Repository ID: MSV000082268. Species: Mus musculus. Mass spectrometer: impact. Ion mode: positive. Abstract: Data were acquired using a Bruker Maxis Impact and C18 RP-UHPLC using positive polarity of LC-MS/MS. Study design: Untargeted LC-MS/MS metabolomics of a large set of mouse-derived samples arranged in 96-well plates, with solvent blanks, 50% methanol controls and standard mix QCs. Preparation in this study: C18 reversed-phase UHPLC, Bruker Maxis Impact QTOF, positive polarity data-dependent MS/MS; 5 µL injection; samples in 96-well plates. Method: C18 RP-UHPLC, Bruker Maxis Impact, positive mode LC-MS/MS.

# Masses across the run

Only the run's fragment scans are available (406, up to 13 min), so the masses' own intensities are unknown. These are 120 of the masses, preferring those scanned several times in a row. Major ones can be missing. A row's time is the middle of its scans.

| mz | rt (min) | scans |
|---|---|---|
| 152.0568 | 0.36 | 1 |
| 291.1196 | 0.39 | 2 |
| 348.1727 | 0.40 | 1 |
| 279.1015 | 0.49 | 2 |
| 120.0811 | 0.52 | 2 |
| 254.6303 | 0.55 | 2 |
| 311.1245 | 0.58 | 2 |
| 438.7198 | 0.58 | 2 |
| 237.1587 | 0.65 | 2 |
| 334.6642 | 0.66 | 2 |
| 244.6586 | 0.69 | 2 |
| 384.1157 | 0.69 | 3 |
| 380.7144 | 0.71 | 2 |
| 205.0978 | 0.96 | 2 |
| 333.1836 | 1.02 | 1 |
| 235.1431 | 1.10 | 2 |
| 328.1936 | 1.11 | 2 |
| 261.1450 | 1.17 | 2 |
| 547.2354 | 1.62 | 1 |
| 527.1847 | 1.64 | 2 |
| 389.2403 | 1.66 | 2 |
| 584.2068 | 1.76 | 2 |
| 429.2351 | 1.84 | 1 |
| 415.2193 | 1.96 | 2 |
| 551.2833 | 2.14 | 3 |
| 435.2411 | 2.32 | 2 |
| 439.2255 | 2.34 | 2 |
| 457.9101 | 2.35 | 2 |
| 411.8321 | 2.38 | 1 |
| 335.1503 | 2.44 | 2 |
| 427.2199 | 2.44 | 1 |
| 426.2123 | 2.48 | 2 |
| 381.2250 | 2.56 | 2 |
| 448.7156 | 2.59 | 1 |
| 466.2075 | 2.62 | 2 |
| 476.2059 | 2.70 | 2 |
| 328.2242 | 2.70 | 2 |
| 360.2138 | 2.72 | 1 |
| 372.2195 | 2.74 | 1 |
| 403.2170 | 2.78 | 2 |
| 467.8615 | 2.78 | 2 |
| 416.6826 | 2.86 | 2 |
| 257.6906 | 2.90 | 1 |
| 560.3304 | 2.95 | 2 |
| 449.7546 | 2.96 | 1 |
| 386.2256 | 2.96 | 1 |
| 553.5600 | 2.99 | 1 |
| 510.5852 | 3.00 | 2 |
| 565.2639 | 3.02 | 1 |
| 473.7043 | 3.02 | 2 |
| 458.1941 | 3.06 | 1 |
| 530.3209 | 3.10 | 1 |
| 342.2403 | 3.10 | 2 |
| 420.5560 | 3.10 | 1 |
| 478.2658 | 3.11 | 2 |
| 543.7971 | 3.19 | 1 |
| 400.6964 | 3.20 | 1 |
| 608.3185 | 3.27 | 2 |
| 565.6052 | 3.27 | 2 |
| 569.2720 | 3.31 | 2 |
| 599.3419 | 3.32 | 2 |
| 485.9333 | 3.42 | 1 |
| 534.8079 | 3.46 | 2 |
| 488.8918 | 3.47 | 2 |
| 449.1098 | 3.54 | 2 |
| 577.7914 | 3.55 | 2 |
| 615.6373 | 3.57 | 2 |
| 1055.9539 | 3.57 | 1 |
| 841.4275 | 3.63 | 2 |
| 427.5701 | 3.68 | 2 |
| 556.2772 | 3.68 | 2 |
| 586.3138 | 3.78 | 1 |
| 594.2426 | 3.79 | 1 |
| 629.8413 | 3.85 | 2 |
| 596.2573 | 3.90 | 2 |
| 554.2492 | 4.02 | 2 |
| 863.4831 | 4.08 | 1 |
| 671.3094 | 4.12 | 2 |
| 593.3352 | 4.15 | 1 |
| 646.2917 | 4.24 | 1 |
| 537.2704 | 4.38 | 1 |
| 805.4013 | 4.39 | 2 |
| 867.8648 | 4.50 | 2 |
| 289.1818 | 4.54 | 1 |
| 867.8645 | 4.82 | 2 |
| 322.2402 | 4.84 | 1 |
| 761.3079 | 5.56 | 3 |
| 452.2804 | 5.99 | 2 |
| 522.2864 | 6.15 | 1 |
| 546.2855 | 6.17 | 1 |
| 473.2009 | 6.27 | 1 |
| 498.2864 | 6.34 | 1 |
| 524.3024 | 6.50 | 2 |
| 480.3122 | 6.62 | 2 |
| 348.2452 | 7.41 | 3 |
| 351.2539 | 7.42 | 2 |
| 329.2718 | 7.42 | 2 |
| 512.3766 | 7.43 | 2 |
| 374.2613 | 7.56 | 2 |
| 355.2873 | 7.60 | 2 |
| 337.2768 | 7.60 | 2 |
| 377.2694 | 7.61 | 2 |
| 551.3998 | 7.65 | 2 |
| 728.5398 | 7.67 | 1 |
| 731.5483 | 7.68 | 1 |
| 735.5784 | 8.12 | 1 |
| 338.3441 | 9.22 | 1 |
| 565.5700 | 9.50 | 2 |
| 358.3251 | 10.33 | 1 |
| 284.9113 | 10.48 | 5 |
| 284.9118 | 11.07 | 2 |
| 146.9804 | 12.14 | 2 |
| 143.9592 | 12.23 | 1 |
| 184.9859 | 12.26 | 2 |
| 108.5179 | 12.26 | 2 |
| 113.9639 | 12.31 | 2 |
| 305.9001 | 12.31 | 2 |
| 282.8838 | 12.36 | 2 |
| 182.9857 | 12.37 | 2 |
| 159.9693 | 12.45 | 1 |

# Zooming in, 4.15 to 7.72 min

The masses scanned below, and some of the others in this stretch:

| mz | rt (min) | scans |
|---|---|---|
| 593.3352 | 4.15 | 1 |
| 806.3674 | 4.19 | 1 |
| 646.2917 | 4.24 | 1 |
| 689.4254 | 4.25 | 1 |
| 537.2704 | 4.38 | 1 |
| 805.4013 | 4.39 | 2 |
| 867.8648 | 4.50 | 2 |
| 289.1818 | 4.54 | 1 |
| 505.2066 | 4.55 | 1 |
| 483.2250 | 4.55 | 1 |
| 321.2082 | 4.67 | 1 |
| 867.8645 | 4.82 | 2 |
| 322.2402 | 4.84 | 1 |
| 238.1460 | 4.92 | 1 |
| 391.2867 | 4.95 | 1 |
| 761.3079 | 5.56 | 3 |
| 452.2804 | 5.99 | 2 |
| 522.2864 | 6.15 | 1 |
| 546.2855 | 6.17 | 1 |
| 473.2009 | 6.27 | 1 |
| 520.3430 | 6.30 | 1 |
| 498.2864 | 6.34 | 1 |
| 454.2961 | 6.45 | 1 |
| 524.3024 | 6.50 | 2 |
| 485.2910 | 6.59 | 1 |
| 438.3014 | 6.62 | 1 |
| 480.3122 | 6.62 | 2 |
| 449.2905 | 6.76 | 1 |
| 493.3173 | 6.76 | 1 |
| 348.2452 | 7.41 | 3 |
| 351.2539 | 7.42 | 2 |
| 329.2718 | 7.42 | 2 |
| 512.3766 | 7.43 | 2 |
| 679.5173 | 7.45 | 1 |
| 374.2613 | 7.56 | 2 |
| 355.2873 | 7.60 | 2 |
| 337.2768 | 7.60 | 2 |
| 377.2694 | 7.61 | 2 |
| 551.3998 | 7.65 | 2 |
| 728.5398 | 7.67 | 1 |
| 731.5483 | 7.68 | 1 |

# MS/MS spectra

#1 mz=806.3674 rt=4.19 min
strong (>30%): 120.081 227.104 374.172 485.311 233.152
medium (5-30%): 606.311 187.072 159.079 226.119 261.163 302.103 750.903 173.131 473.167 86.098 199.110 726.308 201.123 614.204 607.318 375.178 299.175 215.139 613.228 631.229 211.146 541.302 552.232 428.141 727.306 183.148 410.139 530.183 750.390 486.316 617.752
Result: Small ions: 86.098 C5H12N+. Often a marker: 86.098 (leucine or isoleucine immonium); isomers are possible.

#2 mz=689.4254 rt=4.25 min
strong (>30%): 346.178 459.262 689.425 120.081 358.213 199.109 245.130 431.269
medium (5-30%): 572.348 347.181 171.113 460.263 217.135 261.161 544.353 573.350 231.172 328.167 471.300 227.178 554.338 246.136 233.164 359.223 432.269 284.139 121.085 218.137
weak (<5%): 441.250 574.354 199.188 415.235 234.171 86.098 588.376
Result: Likely formula C35H56N6O8 ([M+H]+, ion C35H57N6O8+). (p = 0.97). Class: Polypeptides.
Peak formulas, by exact mass: m/z 86.098 C5H12N+; m/z 171.113 C8H15N2O2+; m/z 199.109 C9H15N2O3+; m/z 217.135 C13H17N2O+; m/z 227.178 C12H23N2O2+; m/z 231.172 C11H23N2O3+; m/z 245.130 C14H17N2O2+; m/z 261.161 C15H21N2O2+; m/z 328.167 C18H22N3O3+; m/z 346.178 C18H24N3O4+; m/z 554.338 C30H44N5O5+; m/z 572.348 C30H46N5O6+; m/z 588.376 C31H50N5O6+; m/z 689.425 C35H57N6O8+ (precursor)

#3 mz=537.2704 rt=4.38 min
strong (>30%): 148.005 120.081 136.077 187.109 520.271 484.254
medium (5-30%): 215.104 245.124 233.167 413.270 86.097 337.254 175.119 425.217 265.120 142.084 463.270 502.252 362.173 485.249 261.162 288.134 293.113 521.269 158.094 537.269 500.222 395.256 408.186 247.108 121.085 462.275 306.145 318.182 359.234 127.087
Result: Neutral losses: C2H2O3 to 463.270. Small ions: 86.097 C5H12N+. Often a marker: 86.097 (leucine or isoleucine immonium); isomers are possible.

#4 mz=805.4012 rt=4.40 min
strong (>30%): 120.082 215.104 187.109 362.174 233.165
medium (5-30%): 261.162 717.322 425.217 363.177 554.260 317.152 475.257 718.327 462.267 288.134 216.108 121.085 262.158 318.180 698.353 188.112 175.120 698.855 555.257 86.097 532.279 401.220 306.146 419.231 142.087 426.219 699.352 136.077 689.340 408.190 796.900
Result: Small ions: 86.097 C5H12N+.

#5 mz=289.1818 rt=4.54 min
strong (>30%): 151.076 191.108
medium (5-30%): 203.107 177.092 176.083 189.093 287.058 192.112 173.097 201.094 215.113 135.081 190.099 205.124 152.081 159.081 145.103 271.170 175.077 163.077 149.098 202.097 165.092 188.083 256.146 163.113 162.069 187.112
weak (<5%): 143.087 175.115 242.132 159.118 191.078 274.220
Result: The ion is C18H25O3+. (p = 1.00).
Peak formulas, by exact mass: m/z 135.081 C9H11O+; m/z 143.087 C11H11+; m/z 145.103 C11H13+; m/z 149.098 C10H13O+; m/z 151.076 C9H11O2+; m/z 159.081 C11H11O+; m/z 159.118 C12H15+; m/z 163.077 C10H11O2+; m/z 163.113 C11H15O+; m/z 165.092 C10H13O2+; m/z 173.097 C12H13O+; m/z 175.077 C11H11O2+; m/z 177.092 C11H13O2+; m/z 187.112 C13H15O+; m/z 189.093 C12H13O2+; m/z 191.108 C12H15O2+ loss of C6H10O; m/z 203.107 C13H15O2+ loss of C5H10O; m/z 205.124 C13H17O2+ loss of C5H8O; m/z 271.170 C18H23O2+ loss of H2O

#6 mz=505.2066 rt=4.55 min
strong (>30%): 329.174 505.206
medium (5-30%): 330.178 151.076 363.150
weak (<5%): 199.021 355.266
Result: Likely formula C24H34O10 ([M+Na]+, ion C24H34NaO10+). (p = 0.95).
Peak formulas, by exact mass: m/z 151.076 C9H11O2+; m/z 329.174 C18H26NaO4+; m/z 505.206 C24H34NaO10+ (precursor)

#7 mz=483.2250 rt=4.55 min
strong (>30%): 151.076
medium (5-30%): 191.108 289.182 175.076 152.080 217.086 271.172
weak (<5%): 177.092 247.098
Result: Comes out with scan 6, and the two masses fit one molecule, C24H34O10, as [M+Na]+ there and [M+H]+ here. So this ion is probably C24H35O10+.
Peak formulas, by exact mass: m/z 151.076 C9H11O2+; m/z 175.076 C11H11O2+; m/z 177.092 C11H13O2+; m/z 191.108 C12H15O2+; m/z 217.086 C13H13O3+; m/z 247.098 C14H15O4+; m/z 271.172 C18H23O2+; m/z 289.182 C18H25O3+

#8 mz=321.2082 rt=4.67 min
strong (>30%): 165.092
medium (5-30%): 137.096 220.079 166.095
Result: [M+H]+ of C19H28O4; best candidate, uncertain: 5'-Carboxy-alpha-chromanol, Cc1c(C)c2c(c(C)c1O)CCC(C)(CCCC(C)C(=O)O)O2. This scan alone may not settle the call. (p = 0.58).
Peak formulas, by exact mass: m/z 137.096 C9H13O+; m/z 165.092 C10H13O2+
Structure candidates for C19H28O4 [M+H]+, most likely first: 5'-Carboxy-alpha-chromanol, Cc1c(C)c2c(c(C)c1O)CCC(C)(CCCC(C)C(=O)O)O2 (58%); Cc1c(C)c2c(c(C)c1O)CCC(C)(CCC(=O)OC(C)C)O2 (5%); none of these (37%)

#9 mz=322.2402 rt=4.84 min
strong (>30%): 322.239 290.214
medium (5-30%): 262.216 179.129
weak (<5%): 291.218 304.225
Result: Likely formula C19H31NO3 ([M+H]+, ion C19H32NO3+). (p = 0.99).
Peak formulas, by exact mass: m/z 262.216 C17H28NO+ loss of C2H4O2; m/z 290.214 C18H28NO2+ loss of CH4O; m/z 322.239 C19H32NO3+ (precursor)

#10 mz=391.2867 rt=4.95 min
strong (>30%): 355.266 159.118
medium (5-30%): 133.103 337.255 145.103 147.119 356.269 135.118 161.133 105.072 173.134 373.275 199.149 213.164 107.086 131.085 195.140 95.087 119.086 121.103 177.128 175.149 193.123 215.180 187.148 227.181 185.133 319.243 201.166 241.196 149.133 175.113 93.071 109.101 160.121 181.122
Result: Likely formula C24H38O4 ([M+H]+, ion C24H39O4+). (p = 0.81). Class: Steroids and steroid derivatives.
Peak formulas, by exact mass: m/z 93.071 C7H9+; m/z 95.087 C7H11+; m/z 105.072 C8H9+; m/z 107.086 C8H11+; m/z 109.101 C8H13+; m/z 119.086 C9H11+; m/z 121.103 C9H13+; m/z 131.085 C10H11+; m/z 133.103 C10H13+; m/z 135.118 C10H15+; m/z 145.103 C11H13+; m/z 147.119 C11H15+; m/z 149.133 C11H17+; m/z 159.118 C12H15+; m/z 161.133 C12H17+; m/z 173.134 C13H17+; m/z 175.113 C12H15O+; m/z 175.149 C13H19+; m/z 177.128 C12H17O+; m/z 181.122 C11H17O2+; m/z 185.133 C14H17+; m/z 187.148 C14H19+; m/z 193.123 C12H17O2+; m/z 195.140 C12H19O2+; m/z 199.149 C15H19+; m/z 201.166 C15H21+; m/z 213.164 C16H21+; m/z 215.180 C16H23+; m/z 227.181 C17H23+; m/z 241.196 C18H25+; m/z 319.243 C24H31+; m/z 337.255 C24H33O+ loss of 3 H2O; m/z 355.266 C24H35O2+ loss of 2 H2O; m/z 373.275 C24H37O3+ loss of H2O
Structure candidates, most likely first: CC(CCC(=O)O)C1CCC2C3CC(=O)C4CC(O)CCC4(C)C3CCC12C as [M+H]+ (16%); 3beta,7beta-Dihydroxychol-5-en-24-oic Acid, CC(CCC(=O)O)C1CCC2C3C(O)C=C4CC(O)CCC4(C)C3CCC12C as [M+H]+ (6%); Muricholic acid, CC(CCC(=O)O)C1CCC2C3C(O)C(O)C4CC(O)CCC4(C)C3CCC12C as [M+H-H2O]+ (4%); 12alpha-hydroxy-3-oxo-5beta-cholan-24-oate, CC(CCC(=O)O)C1CCC2C3CCC4CC(=O)CCC4(C)C3CC(O)C12C as [M+H]+ (4%); none of these (70%)

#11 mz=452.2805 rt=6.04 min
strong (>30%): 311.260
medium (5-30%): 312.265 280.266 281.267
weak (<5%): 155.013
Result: LPE 16:1, C21H42NO7P, [M+H]+; lysophosphatidylethanolamine by its class-specific fragments.
Peak formulas, by exact mass: m/z 280.266 C18H34NO+; m/z 311.260 C19H35O3+

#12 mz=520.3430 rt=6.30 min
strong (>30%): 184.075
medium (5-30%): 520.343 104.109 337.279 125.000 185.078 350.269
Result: lysophosphatidylcholine; LPC 18:2; C26H50NO7P; [M+H]+.
Peak formulas, by exact mass: m/z 104.109 C5H14NO+; m/z 125.000 C2H6O4P+; m/z 184.075 C5H15NO4P+; m/z 350.269 C21H36NO3+; m/z 520.343 C26H51NO7P+ (precursor)

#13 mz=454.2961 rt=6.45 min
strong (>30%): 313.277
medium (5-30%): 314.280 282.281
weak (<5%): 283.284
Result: Level 3: LPE 16:0 | C21H44NO7P | [M+H]+.
Peak formulas, by exact mass: m/z 282.281 C18H36NO+; m/z 313.277 C19H37O3+

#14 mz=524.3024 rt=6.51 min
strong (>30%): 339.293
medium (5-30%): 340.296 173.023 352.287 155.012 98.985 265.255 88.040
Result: Tentative: LPS 18:1 (C24H46NO9P, [M+H]+).
Peak formulas, by exact mass: m/z 88.040 C3H6NO2+; m/z 98.985 H4O4P+; m/z 155.012 C3H8O5P+; m/z 265.255 C18H33O+; m/z 339.293 C21H39O3+; m/z 352.287 C21H38NO3+

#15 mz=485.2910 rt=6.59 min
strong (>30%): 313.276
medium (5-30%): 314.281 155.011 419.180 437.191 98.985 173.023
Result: [M+H]+ of LPG 16:0, C22H45O9P; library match, given at the level the spectrum supports.
Peak formulas, by exact mass: m/z 155.011 C3H8O5P+; m/z 173.023 C3H10O6P+; m/z 313.276 C19H37O3+

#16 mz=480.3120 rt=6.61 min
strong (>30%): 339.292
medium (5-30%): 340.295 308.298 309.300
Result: Level 3: LPE 18:1 | C23H46NO7P | [M+H]+.
Peak formulas, by exact mass: m/z 308.298 C20H38NO+; m/z 339.292 C21H39O3+

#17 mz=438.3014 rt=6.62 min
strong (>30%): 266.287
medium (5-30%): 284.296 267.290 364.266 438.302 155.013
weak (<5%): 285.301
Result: Likely formula C21H44NO6P ([M+H]+, ion C21H45NO6P+). (p = 0.98). Class: Glycerophospholipids.
Peak formulas, by exact mass: m/z 266.287 C18H36N+; m/z 284.296 C18H38NO+; m/z 364.266 C18H39NO4P+ loss of C3H6O2; m/z 438.302 C21H45NO6P+ (precursor)

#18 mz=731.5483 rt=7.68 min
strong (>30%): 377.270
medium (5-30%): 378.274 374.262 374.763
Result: The ion is C42H76NaO8+. (p = 0.99)

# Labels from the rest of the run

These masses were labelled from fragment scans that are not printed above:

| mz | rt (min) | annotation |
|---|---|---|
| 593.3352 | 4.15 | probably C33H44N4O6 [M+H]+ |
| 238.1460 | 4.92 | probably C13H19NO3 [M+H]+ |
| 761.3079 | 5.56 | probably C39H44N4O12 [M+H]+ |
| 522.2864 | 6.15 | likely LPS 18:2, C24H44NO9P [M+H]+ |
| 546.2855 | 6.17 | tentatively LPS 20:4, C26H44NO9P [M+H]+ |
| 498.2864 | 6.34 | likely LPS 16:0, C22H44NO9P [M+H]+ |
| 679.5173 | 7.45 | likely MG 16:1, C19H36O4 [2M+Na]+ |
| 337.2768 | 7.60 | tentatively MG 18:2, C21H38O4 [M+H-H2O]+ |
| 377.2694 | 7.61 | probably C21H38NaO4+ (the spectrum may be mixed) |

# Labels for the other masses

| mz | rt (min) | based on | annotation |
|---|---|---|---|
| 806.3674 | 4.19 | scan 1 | no label |
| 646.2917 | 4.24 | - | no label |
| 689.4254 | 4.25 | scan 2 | probably C35H56N6O8 [M+H]+ |
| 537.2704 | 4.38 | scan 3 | no label |
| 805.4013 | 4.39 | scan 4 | no label |
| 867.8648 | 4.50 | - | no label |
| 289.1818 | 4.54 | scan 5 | C18H25O3+ |
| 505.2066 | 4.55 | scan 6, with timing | probably [M+Na]+ of the molecule that gives 483.2250 (C24H34O10) |
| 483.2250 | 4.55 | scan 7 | probably C24H34O10 [M+H]+ |
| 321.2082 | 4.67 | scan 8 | tentatively 5'-Carboxy-alpha-chromanol, C19H28O4 [M+H]+ |
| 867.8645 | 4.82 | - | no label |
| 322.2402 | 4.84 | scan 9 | probably C19H31NO3 [M+H]+ |
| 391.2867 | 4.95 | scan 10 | probably C24H38O4 [M+H]+ |
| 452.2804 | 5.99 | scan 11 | LPE 16:1, C21H42NO7P [M+H]+ |
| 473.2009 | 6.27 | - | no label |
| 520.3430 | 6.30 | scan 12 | LPC 18:2, C26H50NO7P [M+H]+ |
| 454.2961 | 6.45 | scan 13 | LPE 16:0, C21H44NO7P [M+H]+ |
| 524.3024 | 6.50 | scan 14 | tentatively LPS 18:1 or an isomer, C24H46NO9P [M+H]+ |
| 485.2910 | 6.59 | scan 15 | putatively LPG 16:0, C22H45O9P [M+H]+ |
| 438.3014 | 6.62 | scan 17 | probably C21H44NO6P [M+H]+ |
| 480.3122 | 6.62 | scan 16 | LPE 18:1, C23H46NO7P [M+H]+ |
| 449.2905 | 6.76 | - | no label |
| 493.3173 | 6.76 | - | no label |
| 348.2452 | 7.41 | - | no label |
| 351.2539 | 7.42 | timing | probably [M+Na]+ of the molecule that gives 679.5173 (likely MG 16:1) |
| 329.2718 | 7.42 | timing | probably [M+H]+ of the molecule that gives 679.5173 (likely MG 16:1) |
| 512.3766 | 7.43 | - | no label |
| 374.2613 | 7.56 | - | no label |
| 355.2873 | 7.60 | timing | probably [M+H]+ of the molecule that gives 337.2768 (tentatively MG 18:2) |
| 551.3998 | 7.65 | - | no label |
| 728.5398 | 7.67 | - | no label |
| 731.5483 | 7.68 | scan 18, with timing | probably [2M+Na]+ of the molecule that gives 337.2768 (tentatively MG 18:2) |

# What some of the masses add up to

- At 4.55 min, 2 masses probably come from one molecule, C24H34O10: 483.2250 [M+H]+ and 505.2066 [M+Na]+.
- At 7.45 min, 3 masses probably come from one molecule, likely MG 16:1 (C19H36O4): 679.5173 [2M+Na]+, 329.2718 [M+H]+ and 351.2539 [M+Na]+.
- At 7.60 min, 3 masses probably come from one molecule, tentatively MG 18:2 (C21H38O4): 337.2768 [M+H-H2O]+, 355.2873 [M+H]+ and 731.5483 [2M+Na]+.